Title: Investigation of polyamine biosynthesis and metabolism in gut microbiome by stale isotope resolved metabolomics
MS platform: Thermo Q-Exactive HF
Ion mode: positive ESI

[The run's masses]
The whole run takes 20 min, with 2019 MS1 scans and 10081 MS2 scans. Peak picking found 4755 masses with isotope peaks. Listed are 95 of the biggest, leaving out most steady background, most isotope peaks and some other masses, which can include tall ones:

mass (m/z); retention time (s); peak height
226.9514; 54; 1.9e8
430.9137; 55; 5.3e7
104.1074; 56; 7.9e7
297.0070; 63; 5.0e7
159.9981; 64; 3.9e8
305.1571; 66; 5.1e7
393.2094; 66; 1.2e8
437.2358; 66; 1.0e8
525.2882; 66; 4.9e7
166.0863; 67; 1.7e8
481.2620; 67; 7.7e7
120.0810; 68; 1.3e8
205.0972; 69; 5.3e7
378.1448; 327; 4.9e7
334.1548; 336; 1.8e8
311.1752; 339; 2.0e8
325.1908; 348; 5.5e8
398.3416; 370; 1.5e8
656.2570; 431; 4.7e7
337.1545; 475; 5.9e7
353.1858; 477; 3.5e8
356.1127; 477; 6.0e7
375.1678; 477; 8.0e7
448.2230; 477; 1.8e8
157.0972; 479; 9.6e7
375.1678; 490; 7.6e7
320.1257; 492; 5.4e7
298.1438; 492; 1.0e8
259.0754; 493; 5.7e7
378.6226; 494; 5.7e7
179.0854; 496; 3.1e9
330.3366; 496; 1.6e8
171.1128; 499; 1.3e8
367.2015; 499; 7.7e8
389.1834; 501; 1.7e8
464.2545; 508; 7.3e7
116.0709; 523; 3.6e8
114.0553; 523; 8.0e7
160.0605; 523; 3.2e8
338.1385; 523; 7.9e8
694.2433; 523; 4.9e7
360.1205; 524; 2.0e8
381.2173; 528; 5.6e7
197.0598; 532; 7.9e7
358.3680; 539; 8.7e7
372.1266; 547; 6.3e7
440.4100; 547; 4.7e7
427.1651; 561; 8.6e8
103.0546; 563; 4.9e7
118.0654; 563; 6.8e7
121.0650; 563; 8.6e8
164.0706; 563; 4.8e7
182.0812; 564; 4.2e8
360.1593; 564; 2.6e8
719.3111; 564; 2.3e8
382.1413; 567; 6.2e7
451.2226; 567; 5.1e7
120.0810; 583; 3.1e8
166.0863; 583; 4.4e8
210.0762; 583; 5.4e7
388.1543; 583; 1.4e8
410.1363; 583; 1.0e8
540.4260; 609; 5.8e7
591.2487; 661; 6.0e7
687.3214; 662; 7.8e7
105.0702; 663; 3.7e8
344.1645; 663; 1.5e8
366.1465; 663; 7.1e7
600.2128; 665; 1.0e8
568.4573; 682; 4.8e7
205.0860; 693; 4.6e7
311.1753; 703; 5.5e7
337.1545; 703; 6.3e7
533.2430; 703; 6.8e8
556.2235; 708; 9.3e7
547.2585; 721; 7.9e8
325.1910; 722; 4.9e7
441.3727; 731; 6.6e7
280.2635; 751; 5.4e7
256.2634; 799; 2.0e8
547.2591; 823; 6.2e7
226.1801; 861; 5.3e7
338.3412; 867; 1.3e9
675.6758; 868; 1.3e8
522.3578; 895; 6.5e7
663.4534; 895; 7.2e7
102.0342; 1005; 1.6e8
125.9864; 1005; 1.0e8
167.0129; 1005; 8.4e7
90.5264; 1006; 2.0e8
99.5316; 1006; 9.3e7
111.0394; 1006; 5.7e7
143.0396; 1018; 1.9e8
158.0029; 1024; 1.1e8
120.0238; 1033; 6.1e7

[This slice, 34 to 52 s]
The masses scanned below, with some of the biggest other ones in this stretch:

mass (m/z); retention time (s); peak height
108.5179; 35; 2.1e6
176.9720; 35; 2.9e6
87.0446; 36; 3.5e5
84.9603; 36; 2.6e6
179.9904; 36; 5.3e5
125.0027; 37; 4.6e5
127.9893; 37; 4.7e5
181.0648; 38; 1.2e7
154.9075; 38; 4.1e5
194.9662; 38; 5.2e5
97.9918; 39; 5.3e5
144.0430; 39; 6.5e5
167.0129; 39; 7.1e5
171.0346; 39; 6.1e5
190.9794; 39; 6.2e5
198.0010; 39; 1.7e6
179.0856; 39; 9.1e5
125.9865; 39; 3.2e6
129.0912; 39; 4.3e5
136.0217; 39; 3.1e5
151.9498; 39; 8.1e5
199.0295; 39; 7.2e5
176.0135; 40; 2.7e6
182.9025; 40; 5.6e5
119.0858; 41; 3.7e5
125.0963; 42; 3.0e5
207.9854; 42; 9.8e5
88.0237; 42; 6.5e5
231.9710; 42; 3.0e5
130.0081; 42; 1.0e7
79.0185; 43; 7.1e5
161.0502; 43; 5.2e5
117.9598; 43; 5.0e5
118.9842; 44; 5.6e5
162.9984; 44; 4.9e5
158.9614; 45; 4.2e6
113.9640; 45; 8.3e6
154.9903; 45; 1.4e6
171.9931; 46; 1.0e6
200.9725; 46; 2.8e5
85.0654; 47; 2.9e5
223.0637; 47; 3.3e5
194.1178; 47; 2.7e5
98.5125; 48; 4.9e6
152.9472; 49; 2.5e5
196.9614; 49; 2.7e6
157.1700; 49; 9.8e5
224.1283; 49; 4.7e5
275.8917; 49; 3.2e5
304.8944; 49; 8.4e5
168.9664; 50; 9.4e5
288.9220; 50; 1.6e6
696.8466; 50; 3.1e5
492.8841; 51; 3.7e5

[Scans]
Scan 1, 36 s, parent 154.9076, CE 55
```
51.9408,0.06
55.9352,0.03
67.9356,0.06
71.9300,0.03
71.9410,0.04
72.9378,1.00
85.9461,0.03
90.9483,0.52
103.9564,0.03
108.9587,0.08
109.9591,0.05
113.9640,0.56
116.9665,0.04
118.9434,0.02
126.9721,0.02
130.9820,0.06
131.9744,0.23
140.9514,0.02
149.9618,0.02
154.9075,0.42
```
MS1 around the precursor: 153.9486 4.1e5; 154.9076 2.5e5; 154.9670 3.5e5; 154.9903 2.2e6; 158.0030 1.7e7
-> Reads as inorganic or metal-containing ion. (p = 0.80) The spectrum may be mixed.

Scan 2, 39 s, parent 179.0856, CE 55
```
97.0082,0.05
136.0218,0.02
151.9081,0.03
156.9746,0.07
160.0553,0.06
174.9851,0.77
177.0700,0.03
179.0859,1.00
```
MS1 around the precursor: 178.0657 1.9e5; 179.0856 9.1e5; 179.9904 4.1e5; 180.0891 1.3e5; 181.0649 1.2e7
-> Ion formula C14H11+; adduct and structure open. A better scan would help confirm this.

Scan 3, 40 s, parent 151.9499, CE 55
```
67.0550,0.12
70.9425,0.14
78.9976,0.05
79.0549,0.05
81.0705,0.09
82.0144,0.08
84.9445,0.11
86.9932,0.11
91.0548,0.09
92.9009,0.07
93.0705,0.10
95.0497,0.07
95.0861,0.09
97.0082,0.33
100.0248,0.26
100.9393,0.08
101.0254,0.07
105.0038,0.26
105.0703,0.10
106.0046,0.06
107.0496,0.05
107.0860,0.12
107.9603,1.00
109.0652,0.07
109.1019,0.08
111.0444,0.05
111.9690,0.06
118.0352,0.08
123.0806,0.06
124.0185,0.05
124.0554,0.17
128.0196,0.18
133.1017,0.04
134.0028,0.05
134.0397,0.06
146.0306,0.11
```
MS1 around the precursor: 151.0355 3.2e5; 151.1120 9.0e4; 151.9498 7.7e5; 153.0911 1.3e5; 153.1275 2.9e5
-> Precursor loses CO2 to 107.9603.

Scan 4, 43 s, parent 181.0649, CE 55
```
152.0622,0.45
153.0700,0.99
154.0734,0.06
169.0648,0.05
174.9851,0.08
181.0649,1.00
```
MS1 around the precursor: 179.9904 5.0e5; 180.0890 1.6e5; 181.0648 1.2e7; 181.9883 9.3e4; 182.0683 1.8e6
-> Ion formula C13H9O+; adduct and structure open. (p = 1.00)

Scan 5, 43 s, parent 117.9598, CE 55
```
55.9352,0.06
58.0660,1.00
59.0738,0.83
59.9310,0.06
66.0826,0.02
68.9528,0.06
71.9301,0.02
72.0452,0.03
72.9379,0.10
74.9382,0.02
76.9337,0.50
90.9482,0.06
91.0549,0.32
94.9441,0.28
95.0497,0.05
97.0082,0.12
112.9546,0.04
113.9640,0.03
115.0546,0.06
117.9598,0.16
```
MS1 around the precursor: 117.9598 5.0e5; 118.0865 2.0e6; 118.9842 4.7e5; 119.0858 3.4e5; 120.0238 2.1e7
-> No annotation. The spectrum may be mixed.

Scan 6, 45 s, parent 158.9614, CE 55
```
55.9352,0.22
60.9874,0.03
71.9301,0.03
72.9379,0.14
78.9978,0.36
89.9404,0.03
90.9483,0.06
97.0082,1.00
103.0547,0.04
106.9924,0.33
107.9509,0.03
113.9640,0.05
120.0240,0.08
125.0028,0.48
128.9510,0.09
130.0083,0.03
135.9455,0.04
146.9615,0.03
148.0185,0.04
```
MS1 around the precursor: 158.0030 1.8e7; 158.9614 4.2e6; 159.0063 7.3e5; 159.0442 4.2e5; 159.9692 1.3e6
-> Reads as salt cluster ion. A better scan would help confirm this. (p = 0.78)

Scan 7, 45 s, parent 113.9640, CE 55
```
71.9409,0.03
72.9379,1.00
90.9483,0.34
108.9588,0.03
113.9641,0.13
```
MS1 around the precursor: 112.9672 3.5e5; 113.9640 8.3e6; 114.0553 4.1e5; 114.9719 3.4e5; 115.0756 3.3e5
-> Probably not a sample metabolite as such: iron adduct ion, FeC2H4NO+. (p = 0.97)

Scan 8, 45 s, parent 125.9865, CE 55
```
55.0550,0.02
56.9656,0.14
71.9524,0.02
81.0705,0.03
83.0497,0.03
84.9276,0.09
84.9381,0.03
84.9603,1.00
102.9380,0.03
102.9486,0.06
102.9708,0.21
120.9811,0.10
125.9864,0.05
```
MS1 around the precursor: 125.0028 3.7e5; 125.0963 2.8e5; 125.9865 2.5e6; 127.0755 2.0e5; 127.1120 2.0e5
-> Probably not a sample metabolite as such: calcium adduct ion, CaC3H4NO2+. (p = 0.65)

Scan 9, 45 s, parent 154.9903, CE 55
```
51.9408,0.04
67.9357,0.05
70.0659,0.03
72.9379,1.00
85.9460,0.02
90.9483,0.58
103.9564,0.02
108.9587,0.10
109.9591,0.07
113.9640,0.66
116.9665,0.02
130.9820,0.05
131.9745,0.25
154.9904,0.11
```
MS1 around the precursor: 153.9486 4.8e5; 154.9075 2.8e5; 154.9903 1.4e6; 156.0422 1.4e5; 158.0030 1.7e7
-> Reads as inorganic or metal-containing ion. (p = 0.80)

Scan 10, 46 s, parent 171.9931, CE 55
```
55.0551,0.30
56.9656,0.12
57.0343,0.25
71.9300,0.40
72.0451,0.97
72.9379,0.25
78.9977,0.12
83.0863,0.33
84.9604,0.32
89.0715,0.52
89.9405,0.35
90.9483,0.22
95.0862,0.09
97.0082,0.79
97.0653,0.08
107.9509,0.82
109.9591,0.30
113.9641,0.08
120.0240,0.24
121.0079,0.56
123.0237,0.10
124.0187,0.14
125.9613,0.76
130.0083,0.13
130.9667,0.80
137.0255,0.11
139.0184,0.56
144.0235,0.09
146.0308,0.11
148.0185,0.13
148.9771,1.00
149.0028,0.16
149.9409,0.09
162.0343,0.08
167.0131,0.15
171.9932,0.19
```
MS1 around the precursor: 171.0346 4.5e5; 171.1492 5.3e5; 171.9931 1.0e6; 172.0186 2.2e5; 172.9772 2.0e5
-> Reads as inorganic or metal-containing ion. (p = 0.80)

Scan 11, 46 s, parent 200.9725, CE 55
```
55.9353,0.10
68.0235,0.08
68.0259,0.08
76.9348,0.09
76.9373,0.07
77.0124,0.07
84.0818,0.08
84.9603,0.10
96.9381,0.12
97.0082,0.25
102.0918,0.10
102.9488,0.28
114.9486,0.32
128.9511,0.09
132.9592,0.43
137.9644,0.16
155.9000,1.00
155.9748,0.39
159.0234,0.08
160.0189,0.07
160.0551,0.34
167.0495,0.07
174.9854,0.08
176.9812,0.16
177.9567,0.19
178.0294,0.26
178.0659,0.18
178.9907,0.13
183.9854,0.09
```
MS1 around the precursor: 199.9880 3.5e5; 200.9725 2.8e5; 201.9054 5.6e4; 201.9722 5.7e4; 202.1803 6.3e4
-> Reads as inorganic or metal-containing ion. (p = 0.80)

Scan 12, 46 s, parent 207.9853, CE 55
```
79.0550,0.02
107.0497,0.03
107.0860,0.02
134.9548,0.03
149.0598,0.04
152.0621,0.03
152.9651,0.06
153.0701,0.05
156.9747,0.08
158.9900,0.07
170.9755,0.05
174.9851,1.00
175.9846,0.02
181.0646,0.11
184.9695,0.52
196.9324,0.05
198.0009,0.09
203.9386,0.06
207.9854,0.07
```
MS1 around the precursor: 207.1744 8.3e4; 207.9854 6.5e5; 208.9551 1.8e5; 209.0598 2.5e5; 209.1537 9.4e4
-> Reads as inorganic or metal-containing ion. (p = 0.80)

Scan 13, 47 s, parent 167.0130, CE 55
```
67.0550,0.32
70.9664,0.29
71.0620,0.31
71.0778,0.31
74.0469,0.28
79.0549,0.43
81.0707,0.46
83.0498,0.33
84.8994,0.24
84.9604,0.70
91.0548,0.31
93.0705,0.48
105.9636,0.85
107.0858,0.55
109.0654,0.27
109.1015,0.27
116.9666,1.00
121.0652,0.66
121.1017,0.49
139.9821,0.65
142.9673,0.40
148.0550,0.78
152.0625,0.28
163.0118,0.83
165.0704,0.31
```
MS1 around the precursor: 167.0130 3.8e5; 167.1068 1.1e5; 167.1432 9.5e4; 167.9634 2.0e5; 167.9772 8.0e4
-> Reads as inorganic or metal-containing ion. A better scan would help confirm this. (p = 0.78)

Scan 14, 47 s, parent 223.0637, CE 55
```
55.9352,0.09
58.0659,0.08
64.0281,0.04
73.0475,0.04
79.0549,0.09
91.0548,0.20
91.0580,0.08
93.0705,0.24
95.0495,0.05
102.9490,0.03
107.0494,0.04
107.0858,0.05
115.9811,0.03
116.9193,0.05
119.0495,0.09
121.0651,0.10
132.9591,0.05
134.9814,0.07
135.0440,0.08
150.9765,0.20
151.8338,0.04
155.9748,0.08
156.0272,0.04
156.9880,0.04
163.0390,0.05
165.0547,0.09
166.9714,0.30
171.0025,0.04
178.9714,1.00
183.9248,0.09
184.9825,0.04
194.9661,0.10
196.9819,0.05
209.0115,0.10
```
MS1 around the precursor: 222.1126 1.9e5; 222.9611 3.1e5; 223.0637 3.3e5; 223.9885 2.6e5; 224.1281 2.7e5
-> Small ions: 121.0651 C8H9O+, 93.0705 C7H9+, 91.0548 C7H7+, 79.0549 C6H7+. Often a marker: 91.0548 (benzyl or tropylium); isomers are possible. The spectrum may be mixed.

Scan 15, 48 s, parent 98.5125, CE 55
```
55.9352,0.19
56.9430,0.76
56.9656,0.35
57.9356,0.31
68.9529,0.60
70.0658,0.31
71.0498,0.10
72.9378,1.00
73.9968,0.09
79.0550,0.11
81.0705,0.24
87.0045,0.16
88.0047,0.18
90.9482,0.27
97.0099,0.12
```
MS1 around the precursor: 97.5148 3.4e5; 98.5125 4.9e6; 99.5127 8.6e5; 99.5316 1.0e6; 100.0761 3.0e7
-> No annotation.

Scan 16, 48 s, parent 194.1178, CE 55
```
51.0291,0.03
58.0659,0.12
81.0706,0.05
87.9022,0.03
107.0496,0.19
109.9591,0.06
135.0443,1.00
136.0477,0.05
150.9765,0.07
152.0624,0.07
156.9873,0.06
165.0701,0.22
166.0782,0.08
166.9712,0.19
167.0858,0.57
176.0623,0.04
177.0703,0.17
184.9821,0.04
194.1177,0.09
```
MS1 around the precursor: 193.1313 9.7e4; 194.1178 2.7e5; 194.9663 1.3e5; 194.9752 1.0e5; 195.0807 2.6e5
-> Fragments: 135.0443 C8H7O2+, 107.0496 C7H7O+. Ion formula C11H16NO2+; adduct and structure open. (p = 0.99)

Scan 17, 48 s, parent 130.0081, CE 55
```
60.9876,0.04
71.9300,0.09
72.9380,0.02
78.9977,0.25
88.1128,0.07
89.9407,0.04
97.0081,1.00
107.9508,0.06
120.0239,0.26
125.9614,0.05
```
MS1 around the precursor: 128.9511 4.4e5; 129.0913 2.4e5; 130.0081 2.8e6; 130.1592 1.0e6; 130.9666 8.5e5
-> Probably not a sample metabolite as such: aluminium adduct ion, AlC3H5NO3+. (p = 0.52)

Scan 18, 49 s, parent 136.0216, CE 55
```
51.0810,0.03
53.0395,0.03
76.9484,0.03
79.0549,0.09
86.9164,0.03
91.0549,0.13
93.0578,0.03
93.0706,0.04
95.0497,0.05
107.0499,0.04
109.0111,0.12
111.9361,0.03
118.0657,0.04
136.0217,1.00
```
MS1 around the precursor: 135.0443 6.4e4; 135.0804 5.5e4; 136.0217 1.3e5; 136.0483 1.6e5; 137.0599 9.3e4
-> Ion formula probably C7H6NS+. The spectrum may be mixed.

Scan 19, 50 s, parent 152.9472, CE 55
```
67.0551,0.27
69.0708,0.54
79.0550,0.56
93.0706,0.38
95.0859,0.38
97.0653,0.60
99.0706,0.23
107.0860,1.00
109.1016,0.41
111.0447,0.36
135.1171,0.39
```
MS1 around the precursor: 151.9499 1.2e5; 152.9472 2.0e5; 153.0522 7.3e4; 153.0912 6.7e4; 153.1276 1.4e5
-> Unknown. The spectrum may be mixed.

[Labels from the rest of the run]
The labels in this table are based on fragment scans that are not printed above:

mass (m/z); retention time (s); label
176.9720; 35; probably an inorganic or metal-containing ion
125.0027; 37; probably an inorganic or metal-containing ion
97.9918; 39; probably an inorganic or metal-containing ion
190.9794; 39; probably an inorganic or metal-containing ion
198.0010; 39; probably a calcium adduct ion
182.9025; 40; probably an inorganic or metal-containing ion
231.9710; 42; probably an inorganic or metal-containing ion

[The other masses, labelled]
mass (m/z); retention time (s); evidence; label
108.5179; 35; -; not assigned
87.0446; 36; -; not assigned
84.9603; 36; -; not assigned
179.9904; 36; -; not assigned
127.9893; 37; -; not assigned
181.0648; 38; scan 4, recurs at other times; C13H9O+ (perhaps background, or a peak's tail)
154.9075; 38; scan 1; probably an inorganic or metal-containing ion
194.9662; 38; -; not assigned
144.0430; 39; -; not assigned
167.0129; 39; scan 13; probably an inorganic or metal-containing ion
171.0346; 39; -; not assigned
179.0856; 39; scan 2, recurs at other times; probably C14H11+ (perhaps background, or a peak's tail)
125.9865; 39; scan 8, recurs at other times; probably a calcium adduct ion (perhaps background, or a peak's tail)
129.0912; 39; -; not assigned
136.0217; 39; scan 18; tentatively C7H6NS+ (the spectrum may be mixed)
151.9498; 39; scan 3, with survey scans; probably an isotope peak of 149.9529
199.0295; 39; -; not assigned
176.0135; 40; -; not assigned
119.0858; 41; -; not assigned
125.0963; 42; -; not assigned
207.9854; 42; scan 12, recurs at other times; probably an inorganic or metal-containing ion (perhaps background, or a peak's tail)
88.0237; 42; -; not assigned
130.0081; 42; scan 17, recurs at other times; probably an aluminium adduct ion (perhaps background, or a peak's tail)
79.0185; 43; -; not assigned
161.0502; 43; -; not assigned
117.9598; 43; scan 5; not assigned
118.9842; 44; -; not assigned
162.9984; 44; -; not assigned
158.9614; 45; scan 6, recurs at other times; probably a salt cluster ion (perhaps background, or a peak's tail)
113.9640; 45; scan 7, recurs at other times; probably an iron adduct ion (perhaps background, or a peak's tail)
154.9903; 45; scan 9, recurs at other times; probably an inorganic or metal-containing ion (perhaps background, or a peak's tail)
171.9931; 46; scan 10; probably an inorganic or metal-containing ion
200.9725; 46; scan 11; probably an inorganic or metal-containing ion
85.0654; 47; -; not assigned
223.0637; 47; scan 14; not assigned
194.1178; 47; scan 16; C11H16NO2+
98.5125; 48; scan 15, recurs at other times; not assigned (perhaps background, or a peak's tail)
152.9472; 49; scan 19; not assigned
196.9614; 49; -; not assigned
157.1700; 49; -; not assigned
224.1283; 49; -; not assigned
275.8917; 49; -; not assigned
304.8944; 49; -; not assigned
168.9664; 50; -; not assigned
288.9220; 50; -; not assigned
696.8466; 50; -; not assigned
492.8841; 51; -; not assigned